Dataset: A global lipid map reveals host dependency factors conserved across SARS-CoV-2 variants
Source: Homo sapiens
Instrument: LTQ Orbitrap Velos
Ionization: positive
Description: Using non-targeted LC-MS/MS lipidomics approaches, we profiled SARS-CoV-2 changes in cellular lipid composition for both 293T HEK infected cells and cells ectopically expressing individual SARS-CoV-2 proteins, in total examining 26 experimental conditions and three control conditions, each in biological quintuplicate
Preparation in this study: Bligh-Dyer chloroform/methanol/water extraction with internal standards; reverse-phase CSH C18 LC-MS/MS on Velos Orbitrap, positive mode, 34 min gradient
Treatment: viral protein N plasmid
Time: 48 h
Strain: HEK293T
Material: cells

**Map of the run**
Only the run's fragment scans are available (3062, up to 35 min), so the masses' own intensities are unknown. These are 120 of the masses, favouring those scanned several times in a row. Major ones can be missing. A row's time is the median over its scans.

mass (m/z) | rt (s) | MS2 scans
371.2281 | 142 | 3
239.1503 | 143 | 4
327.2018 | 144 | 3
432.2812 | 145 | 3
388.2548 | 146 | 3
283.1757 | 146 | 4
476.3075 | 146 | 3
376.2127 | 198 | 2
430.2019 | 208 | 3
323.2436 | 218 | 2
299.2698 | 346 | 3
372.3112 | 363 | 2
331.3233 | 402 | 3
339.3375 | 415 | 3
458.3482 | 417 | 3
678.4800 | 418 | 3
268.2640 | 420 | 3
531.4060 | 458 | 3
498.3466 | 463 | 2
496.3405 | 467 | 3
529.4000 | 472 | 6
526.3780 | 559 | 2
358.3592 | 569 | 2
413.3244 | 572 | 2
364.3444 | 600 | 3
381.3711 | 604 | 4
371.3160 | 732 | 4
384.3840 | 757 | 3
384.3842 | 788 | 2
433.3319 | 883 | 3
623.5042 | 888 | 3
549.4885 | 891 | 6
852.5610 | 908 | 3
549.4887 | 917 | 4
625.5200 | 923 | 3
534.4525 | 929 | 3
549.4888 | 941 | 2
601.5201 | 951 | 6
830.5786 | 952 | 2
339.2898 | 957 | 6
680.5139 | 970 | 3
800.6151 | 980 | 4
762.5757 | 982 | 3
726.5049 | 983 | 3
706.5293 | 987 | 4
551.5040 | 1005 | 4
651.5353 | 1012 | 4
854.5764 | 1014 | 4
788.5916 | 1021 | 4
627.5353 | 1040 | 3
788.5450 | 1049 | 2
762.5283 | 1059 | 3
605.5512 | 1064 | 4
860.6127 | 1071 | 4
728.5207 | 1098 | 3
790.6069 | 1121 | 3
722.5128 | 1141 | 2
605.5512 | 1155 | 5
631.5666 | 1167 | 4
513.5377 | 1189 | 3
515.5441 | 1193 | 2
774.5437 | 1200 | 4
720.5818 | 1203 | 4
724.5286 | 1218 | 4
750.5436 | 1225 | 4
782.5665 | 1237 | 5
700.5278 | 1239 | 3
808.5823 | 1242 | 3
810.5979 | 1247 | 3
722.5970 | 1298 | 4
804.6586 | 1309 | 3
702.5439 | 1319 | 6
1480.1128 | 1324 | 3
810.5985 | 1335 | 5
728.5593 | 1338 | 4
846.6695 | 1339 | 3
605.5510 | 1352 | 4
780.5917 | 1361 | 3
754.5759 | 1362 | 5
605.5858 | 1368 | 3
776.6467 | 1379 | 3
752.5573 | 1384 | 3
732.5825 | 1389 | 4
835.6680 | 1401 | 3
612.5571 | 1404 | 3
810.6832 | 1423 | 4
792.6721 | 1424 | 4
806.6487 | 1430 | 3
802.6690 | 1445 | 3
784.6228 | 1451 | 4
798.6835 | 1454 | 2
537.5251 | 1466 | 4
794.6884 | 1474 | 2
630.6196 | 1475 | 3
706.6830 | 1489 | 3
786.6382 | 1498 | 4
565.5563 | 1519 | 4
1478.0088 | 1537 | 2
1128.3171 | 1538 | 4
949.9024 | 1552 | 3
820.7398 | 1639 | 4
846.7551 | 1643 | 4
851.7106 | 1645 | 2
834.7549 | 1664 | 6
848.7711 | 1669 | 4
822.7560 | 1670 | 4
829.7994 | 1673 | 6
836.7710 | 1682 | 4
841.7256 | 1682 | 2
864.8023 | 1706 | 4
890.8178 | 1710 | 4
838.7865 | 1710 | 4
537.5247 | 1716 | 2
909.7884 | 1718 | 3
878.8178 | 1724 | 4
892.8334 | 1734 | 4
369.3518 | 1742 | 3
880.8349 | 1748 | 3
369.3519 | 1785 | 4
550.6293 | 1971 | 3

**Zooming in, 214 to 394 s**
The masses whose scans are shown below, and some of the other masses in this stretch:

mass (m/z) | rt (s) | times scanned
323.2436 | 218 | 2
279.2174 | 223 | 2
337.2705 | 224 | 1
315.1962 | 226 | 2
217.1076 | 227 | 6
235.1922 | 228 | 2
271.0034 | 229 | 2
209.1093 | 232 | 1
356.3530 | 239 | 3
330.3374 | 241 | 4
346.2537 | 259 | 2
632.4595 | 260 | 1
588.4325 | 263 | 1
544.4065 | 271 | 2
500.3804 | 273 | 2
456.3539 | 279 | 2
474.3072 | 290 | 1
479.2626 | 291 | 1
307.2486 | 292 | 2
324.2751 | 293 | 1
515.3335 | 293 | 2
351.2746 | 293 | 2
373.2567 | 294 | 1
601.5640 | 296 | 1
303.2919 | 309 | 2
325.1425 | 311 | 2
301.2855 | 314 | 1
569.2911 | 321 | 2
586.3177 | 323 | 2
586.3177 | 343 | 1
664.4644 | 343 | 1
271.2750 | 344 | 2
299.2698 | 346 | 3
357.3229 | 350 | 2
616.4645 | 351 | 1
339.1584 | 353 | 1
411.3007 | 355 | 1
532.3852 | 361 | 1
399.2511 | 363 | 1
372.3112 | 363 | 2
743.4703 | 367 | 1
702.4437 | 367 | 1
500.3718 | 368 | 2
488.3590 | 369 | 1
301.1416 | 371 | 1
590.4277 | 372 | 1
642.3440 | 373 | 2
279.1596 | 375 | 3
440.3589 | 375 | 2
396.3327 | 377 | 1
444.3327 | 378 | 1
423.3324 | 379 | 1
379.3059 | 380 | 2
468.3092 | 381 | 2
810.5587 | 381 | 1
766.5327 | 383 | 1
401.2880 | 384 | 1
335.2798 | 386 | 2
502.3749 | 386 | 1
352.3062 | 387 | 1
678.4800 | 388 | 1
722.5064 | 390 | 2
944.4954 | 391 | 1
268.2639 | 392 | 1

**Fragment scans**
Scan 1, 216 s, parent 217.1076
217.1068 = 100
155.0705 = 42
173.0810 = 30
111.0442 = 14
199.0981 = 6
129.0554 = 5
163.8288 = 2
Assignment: Candidate ion formulas, none certain: C10H17O5+, score 0.90. Top candidate: [M+H]+ of C10H16O5. If C10H17O5+: assigned product ions: 173.0810 C8H13O4+, 155.0705 C8H11O3+, 129.0554 C6H9O3+, 111.0442 C6H7O2+. Neutral losses: H2O to 199.0981.

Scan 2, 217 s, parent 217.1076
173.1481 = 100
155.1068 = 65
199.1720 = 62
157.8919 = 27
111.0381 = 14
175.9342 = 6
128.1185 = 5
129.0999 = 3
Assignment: Low-mass fragments fit 155.1068 C9H15O2+.

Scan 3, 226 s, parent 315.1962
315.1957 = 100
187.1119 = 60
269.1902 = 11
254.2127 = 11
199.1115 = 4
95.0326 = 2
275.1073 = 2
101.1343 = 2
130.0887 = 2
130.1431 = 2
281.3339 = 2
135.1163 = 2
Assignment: [M+H]+ of C20H26O3, probably CC(C)c1ccc2c(c1)C(=O)CC1C(C)(C(=O)O)CCCC21C. (p = 0.71). Likely class: Prenol lipids.
Chance of each structure for C20H26O3 [M+H]+:
  CC(C)c1ccc2c(c1)C(=O)CC1C(C)(C(=O)O)CCCC21C, p=0.71
  CC(C)c1ccc2c(c1)CC(=O)C1C(C)(C(=O)O)CCCC21C, p=0.06
  CC(C)c1ccc2c(c1)C(=O)CC1C(C)(OC=O)CCCC21C, p=0.04
  CC(C)c1ccc2c(c1)C(=O)CC1(C)C(C(=O)O)CCCC21C, p=0.03
  something else, p=0.16
Annotated peaks:
  m/z 315.1957 precursor
  m/z 269.1902 C19H25O+
  m/z 199.1115 C14H15O+
  m/z 187.1119 C13H15O+

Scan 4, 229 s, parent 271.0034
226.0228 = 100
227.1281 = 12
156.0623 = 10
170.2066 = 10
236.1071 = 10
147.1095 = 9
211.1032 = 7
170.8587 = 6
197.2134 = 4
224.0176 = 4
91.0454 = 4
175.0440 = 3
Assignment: Likely inorganic or metal-containing ion. This scan alone may not settle the call. (p = 0.78)

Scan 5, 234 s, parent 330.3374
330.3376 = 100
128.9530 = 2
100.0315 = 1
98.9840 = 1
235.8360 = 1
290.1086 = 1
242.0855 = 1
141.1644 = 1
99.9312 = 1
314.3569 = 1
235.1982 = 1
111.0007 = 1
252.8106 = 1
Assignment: Tentative composition C20H44NO2+. This scan alone may not settle the call.

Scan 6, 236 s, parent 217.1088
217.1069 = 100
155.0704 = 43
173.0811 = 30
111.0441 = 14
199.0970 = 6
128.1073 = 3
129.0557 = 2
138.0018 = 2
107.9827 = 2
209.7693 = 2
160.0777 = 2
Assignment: Low-mass fragments fit 173.0811 C8H13O4+, 155.0704 C8H11O3+, 128.1073 C7H14NO+, 111.0441 C6H7O2+.

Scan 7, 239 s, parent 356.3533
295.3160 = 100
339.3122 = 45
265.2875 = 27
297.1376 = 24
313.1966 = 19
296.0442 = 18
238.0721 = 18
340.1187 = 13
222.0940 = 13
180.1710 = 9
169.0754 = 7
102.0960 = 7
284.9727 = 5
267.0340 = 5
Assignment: Tentative composition C22H46NO2+. This scan alone may not settle the call. Some main peaks are unassigned, so the spectrum may be mixed.

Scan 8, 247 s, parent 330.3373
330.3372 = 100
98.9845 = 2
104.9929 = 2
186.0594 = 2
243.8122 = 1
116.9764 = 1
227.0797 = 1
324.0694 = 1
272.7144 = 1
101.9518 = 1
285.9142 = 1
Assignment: Tentative composition C20H44NO2+.

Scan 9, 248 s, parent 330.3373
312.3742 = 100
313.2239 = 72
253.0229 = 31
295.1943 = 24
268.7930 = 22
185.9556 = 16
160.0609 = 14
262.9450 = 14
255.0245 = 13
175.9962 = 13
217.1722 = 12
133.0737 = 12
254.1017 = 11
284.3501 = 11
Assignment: Tentative composition C20H44NO2+. Some main peaks are unassigned, so the spectrum may be mixed.

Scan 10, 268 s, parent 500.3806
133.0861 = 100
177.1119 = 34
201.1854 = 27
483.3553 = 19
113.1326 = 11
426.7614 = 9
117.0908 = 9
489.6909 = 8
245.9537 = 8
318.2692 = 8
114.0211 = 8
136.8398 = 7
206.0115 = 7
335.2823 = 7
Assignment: [M+NH4]+ of C24H50O9; best candidate, uncertain: CCCCCCCCOCCOCCOCCOCCOCCOCCOCCOCCO. (p = 0.62). Likely class: Organooxygen compounds.
Chance of each structure for C24H50O9 [M+NH4]+:
  CCCCCCCCOCCOCCOCCOCCOCCOCCOCCOCCO, p=0.62
  CCCCCCCCC(O)COCCOCCOCCOCCOCCOCCOCCO, p=0.03
  something else, p=0.35
Annotated peaks:
  m/z 201.1854 C12H25O2+
  m/z 177.1119 C8H17O4+
  m/z 133.0861 C6H13O3+
  m/z 117.0908 C6H13O2+
  m/z 113.1326 C8H17+

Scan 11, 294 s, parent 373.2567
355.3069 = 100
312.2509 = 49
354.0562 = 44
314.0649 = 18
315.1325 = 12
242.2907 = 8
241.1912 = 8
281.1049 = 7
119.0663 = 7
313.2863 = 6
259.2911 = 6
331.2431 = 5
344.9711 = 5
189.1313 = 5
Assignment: Tentative composition C18H38NaO6+. Another ion of the same compound would help confirm this. Some main peaks are unassigned, so the spectrum may be mixed.

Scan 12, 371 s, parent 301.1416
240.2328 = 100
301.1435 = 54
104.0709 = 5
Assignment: Tentative composition C16H22NaO4+.

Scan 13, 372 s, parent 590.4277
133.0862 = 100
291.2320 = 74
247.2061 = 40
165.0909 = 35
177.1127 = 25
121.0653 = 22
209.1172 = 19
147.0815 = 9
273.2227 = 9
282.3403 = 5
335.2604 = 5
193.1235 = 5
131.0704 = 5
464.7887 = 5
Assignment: Tentatively CCCCCCCCCc1ccc(OCCOCCOCCOCCOCCOCCOCCOCCO)cc1 or a related isomer (C31H56O9, [M+NH4]+). (p = 0.52).
Chance of each structure for C31H56O9 [M+NH4]+:
  CCCCCCCCCc1ccc(OCCOCCOCCOCCOCCOCCOCCOCCO)cc1, p=0.29
  CCC(C)CCC(CC)c1ccc(OCCOCCOCCOCCOCCOCCOCCOCCO)cc1, p=0.04
  CCCCCCC(C)(C)c1ccc(OCCOCCOCCOCCOCCOCCOCCOCCO)cc1, p=0.04
  CCCCC(CCCC)c1ccc(OCCOCCOCCOCCOCCOCCOCCOCCO)cc1, p=0.03
  something else, p=0.60
Annotated peaks:
  m/z 291.2320 C19H31O2+
  m/z 247.2061 C17H27O+
  m/z 209.1172 C12H17O3+
  m/z 193.1235 C12H17O2+
  m/z 165.0909 C10H13O2+
  m/z 147.0815 C10H11O+
  m/z 131.0704 C6H11O3+
  m/z 121.0653 C8H9O+

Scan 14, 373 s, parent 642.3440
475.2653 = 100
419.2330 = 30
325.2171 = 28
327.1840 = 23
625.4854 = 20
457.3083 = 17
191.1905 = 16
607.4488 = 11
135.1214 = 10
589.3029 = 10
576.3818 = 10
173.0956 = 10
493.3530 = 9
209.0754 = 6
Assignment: Ion formula C39H48NO7+; adduct and structure open. (p = 0.95). Likely class: Benzene and substituted derivatives. This scan alone may not settle the call.
Annotated peaks:
  m/z 589.3029 C35H43NO7+•
  m/z 475.2653 C34H35O2+
  m/z 327.1840 C20H25NO3+•
  m/z 325.2171 C22H29O2+
  m/z 173.0956 C12H13O+

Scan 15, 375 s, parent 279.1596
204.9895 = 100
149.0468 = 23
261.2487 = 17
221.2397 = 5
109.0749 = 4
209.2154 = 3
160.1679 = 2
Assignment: Ion formula C16H23O4+; adduct and structure open. This scan alone may not settle the call. Some main peaks are unassigned, so the spectrum may be mixed.

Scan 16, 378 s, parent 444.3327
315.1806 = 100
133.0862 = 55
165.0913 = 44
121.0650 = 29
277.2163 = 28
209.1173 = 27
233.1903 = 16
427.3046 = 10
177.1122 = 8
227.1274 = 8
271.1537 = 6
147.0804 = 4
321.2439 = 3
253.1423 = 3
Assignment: [M+NH4]+ of C24H42O6, probably CC(C)(C)CC(C)(C)c1ccc(OCCOCCOCCOCCOCCO)cc1. (p = 0.71). Likely class: Benzene and substituted derivatives.
Chance of each structure for C24H42O6 [M+NH4]+:
  CC(C)(C)CC(C)(C)c1ccc(OCCOCCOCCOCCOCCO)cc1, p=0.71
  CCCCCC(C)(C)c1ccc(OCCOCCOCCOCCOCCO)cc1, p=0.04
  something else, p=0.25
Annotated peaks:
  m/z 427.3046 C24H43O6+
  m/z 315.1806 C16H27O6+
  m/z 271.1537 C14H23O5+
  m/z 233.1903 C16H25O+
  m/z 227.1274 C12H19O4+
  m/z 209.1173 C12H17O3+
  m/z 165.0913 C10H13O2+
  m/z 147.0804 C10H11O+
  m/z 121.0650 C8H9O+

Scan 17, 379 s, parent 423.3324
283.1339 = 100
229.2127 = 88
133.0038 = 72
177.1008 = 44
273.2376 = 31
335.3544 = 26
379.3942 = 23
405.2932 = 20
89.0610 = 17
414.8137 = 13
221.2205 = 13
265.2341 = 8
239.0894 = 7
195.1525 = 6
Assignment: Tentative composition C22H47O7+. This scan alone may not settle the call. Some main peaks are unassigned, so the spectrum may be mixed.

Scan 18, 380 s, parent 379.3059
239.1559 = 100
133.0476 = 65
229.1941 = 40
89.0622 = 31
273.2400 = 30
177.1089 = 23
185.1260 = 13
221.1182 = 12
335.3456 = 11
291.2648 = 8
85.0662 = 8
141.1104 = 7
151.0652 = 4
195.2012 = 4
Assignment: Ion formula C20H43O6+; adduct and structure open. This scan alone may not settle the call. Some main peaks are unassigned, so the spectrum may be mixed.

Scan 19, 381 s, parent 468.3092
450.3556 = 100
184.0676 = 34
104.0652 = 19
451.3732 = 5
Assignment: Ion formula C22H47NO7P+; adduct and structure open. This scan alone may not settle the call. Some main peaks are unassigned, so the spectrum may be mixed.

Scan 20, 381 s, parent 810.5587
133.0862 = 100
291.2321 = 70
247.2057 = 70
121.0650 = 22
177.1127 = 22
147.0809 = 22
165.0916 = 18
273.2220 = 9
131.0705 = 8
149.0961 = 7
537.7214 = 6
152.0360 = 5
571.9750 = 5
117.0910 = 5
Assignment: Tentatively CCCCCCCCCc1ccc(OCCOCCOCCOCCOCCOCCOCCOCCOCCOCCOCCOCCOCCO)cc1 or a related isomer (C41H76O14, [M+NH4]+). (p = 0.52). Likely class: Phenol ethers.
Chance of each structure for C41H76O14 [M+NH4]+:
  CCCCCCCCCc1ccc(OCCOCCOCCOCCOCCOCCOCCOCCOCCOCCOCCOCCOCCO)cc1, p=0.38
  CCC(C)CCC(CC)c1ccc(OCCOCCOCCOCCOCCOCCOCCOCCOCCOCCOCCOCCOCCO)cc1, p=0.06
  CCCCCCC(C)(C)c1ccc(OCCOCCOCCOCCOCCOCCOCCOCCOCCOCCOCCOCCOCCO)cc1, p=0.05
  CCCCCC(C)(CC)c1ccc(OCCOCCOCCOCCOCCOCCOCCOCCOCCOCCOCCOCCOCCO)cc1, p=0.04
  something else, p=0.47
Annotated peaks:
  m/z 291.2321 C19H31O2+
  m/z 273.2220 C19H29O+
  m/z 247.2057 C17H27O+
  m/z 177.1127 C8H17O4+
  m/z 165.0916 C10H13O2+
  m/z 149.0961 C10H13O+
  m/z 147.0809 C10H11O+
  m/z 133.0862 C6H13O3+
  m/z 131.0705 C6H11O3+
  m/z 121.0650 C8H9O+
  m/z 117.0910 C6H13O2+

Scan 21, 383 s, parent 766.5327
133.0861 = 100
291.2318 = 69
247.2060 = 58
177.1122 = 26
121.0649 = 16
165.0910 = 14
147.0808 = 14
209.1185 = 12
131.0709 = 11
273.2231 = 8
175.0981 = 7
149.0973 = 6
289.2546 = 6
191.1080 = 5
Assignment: Tentatively CCCCCCCCCc1ccc(OCCOCCOCCOCCOCCOCCOCCOCCOCCOCCOCCOCCO)cc1 or a related isomer (C39H72O13, [M+NH4]+). (p = 0.52). Likely class: Phenol ethers.
Chance of each structure for C39H72O13 [M+NH4]+:
  CCCCCCCCCc1ccc(OCCOCCOCCOCCOCCOCCOCCOCCOCCOCCOCCOCCO)cc1, p=0.36
  CCC(C)CCC(CC)c1ccc(OCCOCCOCCOCCOCCOCCOCCOCCOCCOCCOCCOCCO)cc1, p=0.04
  CCCCCCC(C)(C)c1ccc(OCCOCCOCCOCCOCCOCCOCCOCCOCCOCCOCCOCCO)cc1, p=0.03
  something else, p=0.57
Annotated peaks:
  m/z 291.2318 C19H31O2+
  m/z 247.2060 C17H27O+
  m/z 177.1122 C8H17O4+
  m/z 165.0910 C10H13O2+
  m/z 147.0808 C10H11O+
  m/z 133.0861 C6H13O3+
  m/z 131.0709 C6H11O3+
  m/z 121.0649 C8H9O+

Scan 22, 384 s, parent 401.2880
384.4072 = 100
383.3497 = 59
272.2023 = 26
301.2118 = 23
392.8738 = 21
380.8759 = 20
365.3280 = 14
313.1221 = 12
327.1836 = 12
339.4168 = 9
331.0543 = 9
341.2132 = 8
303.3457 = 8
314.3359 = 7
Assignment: Ion formula C20H42NaO6+; adduct and structure open. Another ion of the same compound would help confirm this. Some main peaks are unassigned, so the spectrum may be mixed.

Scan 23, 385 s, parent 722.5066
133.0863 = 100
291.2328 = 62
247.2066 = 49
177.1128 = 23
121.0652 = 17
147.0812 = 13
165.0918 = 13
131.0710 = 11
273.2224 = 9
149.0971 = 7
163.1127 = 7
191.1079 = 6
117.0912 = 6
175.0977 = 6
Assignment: Tentatively CCCCCCCCCc1ccc(OCCOCCOCCOCCOCCOCCOCCOCCOCCOCCOCCO)cc1 or a related isomer (C37H68O12, [M+NH4]+). (p = 0.53). Likely class: Phenol ethers.
Chance of each structure for C37H68O12 [M+NH4]+:
  CCCCCCCCCc1ccc(OCCOCCOCCOCCOCCOCCOCCOCCOCCOCCOCCO)cc1, p=0.39
  CCCCCCC(C)(C)c1ccc(OCCOCCOCCOCCOCCOCCOCCOCCOCCOCCOCCO)cc1, p=0.05
  CCC(C)CCC(CC)c1ccc(OCCOCCOCCOCCOCCOCCOCCOCCOCCOCCOCCO)cc1, p=0.05
  CCCCCC(C)(CC)c1ccc(OCCOCCOCCOCCOCCOCCOCCOCCOCCOCCOCCO)cc1, p=0.04
  something else, p=0.47
Annotated peaks:
  m/z 291.2328 C19H31O2+
  m/z 273.2224 C19H29O+
  m/z 247.2066 C17H27O+
  m/z 177.1128 C8H17O4+
  m/z 175.0977 C8H15O4+
  m/z 165.0918 C10H13O2+
  m/z 163.1127 C11H15O+
  m/z 149.0971 C10H13O+
  m/z 147.0812 C10H11O+
  m/z 133.0863 C6H13O3+
  m/z 131.0710 C6H11O3+
  m/z 121.0652 C8H9O+
  m/z 117.0912 C6H13O2+

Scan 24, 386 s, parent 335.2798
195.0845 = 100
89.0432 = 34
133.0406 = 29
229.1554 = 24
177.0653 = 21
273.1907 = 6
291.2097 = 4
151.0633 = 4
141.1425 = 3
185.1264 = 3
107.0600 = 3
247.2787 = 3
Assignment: Ion formula C18H39O5+; adduct and structure open. This scan alone may not settle the call. Some main peaks are unassigned, so the spectrum may be mixed.

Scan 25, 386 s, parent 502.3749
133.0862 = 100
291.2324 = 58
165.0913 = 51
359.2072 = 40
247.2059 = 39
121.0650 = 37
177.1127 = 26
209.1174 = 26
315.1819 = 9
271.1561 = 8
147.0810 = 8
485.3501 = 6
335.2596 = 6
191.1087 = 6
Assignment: Tentatively CCCCCCCCCc1ccc(OCCOCCOCCOCCOCCOCCO)cc1 or a related isomer (C27H48O7, [M+NH4]+). (p = 0.52). Likely class: Benzene and substituted derivatives.
Chance of each structure for C27H48O7 [M+NH4]+:
  CCCCCCCCCc1ccc(OCCOCCOCCOCCOCCOCCO)cc1, p=0.37
  CCCCCCC(C)(C)c1ccc(OCCOCCOCCOCCOCCOCCO)cc1, p=0.29
  CCC(C)CCC(CC)c1ccc(OCCOCCOCCOCCOCCOCCO)cc1, p=0.04
  something else, p=0.30
Annotated peaks:
  m/z 359.2072 C18H31O7+
  m/z 247.2059 C17H27O+
  m/z 209.1174 C12H17O3+
  m/z 165.0913 C10H13O2+
  m/z 147.0810 C10H11O+
  m/z 121.0650 C8H9O+

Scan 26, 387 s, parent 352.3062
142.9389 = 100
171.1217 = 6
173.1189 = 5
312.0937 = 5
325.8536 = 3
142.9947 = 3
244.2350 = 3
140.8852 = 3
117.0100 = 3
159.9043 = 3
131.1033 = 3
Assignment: Tentative composition C18H42NO5+. Another ion of the same compound would help confirm this. Some main peaks are unassigned, so the spectrum may be mixed.

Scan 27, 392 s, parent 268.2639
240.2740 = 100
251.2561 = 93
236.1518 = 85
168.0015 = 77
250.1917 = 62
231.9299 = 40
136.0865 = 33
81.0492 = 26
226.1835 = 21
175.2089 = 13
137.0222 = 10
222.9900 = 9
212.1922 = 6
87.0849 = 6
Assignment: Tentative composition C17H34NO+. This scan alone may not settle the call. Some main peaks are unassigned, so the spectrum may be mixed.

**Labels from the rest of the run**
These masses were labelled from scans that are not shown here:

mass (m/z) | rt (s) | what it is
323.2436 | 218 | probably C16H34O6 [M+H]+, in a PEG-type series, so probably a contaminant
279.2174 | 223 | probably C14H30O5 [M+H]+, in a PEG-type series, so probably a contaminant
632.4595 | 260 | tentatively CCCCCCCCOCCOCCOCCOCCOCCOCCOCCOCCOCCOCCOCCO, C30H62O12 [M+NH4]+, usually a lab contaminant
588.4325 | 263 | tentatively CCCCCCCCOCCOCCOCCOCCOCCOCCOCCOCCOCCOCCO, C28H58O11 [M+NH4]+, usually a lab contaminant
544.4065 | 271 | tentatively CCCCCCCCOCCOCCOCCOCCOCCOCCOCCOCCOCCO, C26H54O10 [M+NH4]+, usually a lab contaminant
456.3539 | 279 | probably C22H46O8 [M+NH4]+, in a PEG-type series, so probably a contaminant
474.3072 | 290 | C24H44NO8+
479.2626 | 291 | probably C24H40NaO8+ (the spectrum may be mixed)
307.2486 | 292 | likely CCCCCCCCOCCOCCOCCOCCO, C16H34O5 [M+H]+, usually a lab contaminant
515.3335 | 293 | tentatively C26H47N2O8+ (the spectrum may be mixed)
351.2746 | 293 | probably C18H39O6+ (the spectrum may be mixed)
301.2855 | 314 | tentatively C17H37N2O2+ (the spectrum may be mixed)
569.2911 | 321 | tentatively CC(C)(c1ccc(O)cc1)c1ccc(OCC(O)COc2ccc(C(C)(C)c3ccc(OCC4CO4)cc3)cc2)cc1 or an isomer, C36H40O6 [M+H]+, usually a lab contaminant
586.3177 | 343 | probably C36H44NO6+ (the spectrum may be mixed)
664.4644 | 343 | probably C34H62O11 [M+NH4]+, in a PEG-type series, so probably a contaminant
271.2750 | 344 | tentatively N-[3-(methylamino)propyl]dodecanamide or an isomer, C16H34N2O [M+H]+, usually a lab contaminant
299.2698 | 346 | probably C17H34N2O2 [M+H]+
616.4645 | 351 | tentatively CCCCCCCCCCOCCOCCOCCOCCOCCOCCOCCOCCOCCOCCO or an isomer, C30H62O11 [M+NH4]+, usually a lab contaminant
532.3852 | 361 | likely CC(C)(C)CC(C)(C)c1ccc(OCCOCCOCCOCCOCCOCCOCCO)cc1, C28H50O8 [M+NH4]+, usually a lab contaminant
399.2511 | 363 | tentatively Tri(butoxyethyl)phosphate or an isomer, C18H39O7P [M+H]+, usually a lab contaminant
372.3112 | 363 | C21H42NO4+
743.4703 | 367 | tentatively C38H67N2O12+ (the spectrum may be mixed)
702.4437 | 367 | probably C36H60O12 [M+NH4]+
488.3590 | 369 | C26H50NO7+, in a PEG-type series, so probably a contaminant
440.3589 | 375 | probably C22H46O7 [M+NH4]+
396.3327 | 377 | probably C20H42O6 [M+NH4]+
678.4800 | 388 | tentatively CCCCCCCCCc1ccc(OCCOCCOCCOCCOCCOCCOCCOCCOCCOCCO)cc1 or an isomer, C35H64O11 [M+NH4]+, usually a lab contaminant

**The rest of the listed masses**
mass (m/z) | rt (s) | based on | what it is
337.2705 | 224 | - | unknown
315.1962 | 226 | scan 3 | likely CC(C)c1ccc2c(c1)C(=O)CC1C(C)(C(=O)O)CCCC21C, C20H26O3 [M+H]+
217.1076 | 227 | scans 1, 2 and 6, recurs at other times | unknown (perhaps background, or a peak's tail)
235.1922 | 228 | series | likely an ethoxylated polymer, in a series with steps of C2H4O
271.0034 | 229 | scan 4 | probably an inorganic or metal-containing ion
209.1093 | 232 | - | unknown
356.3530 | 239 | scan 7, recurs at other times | tentatively C22H46NO2+ (the spectrum may be mixed) (perhaps background, or a peak's tail)
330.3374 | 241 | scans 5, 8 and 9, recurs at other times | tentatively C20H44NO2+ (perhaps background, or a peak's tail)
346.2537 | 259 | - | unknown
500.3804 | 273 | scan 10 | tentatively CCCCCCCCOCCOCCOCCOCCOCCOCCOCCOCCO, C24H50O9 [M+NH4]+, usually a lab contaminant
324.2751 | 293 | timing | probably [M+NH4]+ of the molecule that gives 307.2486 (likely CCCCCCCCOCCOCCOCCOCCO), usually a lab contaminant
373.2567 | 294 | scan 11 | tentatively C18H38NaO6+ (the spectrum may be mixed)
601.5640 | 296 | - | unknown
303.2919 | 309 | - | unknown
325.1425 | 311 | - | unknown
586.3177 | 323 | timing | probably [M+NH4]+ of the molecule that gives 569.2911 (C36H40O6), usually a lab contaminant
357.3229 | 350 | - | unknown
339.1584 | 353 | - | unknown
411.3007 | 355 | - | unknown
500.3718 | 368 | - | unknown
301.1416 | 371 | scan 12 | tentatively C16H22NaO4+
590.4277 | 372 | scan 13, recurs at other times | tentatively CCCCCCCCCc1ccc(OCCOCCOCCOCCOCCOCCOCCOCCO)cc1 or an isomer, C31H56O9 [M+NH4]+, usually a lab contaminant (perhaps background, or a peak's tail)
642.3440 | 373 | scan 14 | probably C39H48NO7+
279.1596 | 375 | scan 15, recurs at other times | probably C16H23O4+ (the spectrum may be mixed) (perhaps background, or a peak's tail)
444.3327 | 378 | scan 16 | likely CC(C)(C)CC(C)(C)c1ccc(OCCOCCOCCOCCOCCO)cc1, C24H42O6 [M+NH4]+, usually a lab contaminant
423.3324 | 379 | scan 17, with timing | probably [M+H]+ of the molecule that gives 440.3589 (C22H46O7)
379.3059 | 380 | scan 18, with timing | probably [M+H]+ of the molecule that gives 396.3327 (C20H42O6)
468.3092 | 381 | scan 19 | probably C22H47NO7P+ (the spectrum may be mixed)
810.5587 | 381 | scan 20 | tentatively CCCCCCCCCc1ccc(OCCOCCOCCOCCOCCOCCOCCOCCOCCOCCOCCOCCOCCO)cc1 or an isomer, C41H76O14 [M+NH4]+, usually a lab contaminant
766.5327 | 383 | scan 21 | tentatively CCCCCCCCCc1ccc(OCCOCCOCCOCCOCCOCCOCCOCCOCCOCCOCCOCCO)cc1 or an isomer, C39H72O13 [M+NH4]+, usually a lab contaminant
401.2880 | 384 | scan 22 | probably C20H42NaO6+ (the spectrum may be mixed)
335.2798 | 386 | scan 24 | probably C18H39O5+ (the spectrum may be mixed)
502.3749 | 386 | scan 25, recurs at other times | tentatively CCCCCCCCCc1ccc(OCCOCCOCCOCCOCCOCCO)cc1 or an isomer, C27H48O7 [M+NH4]+, usually a lab contaminant (perhaps background, or a peak's tail)
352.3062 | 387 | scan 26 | tentatively C18H42NO5+ (the spectrum may be mixed)
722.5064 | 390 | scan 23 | tentatively CCCCCCCCCc1ccc(OCCOCCOCCOCCOCCOCCOCCOCCOCCOCCOCCO)cc1 or an isomer, C37H68O12 [M+NH4]+, usually a lab contaminant
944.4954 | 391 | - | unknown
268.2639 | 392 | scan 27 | tentatively C17H34NO+ (the spectrum may be mixed)

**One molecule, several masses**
- At 292 s, 2 masses probably come from one molecule, likely CCCCCCCCOCCOCCOCCOCCO (C16H34O5), usually a lab contaminant: 307.2486 [M+H]+ and 324.2751 [M+NH4]+.
- At 321 s, 2 masses probably come from one molecule, tentatively CC(C)(c1ccc(O)cc1)c1ccc(OCC(O)COc2ccc(C(C)(C)c3ccc(OCC4CO4)cc3)cc2)cc1 or an isomer (C36H40O6), usually a lab contaminant: 569.2911 [M+H]+ and 586.3177 [M+NH4]+.
- At 375 s, 2 masses probably come from one molecule, C22H46O7: 440.3589 [M+NH4]+ and 423.3324 [M+H]+.
- At 377 s, 2 masses probably come from one molecule, C20H42O6: 396.3327 [M+NH4]+ and 379.3059 [M+H]+.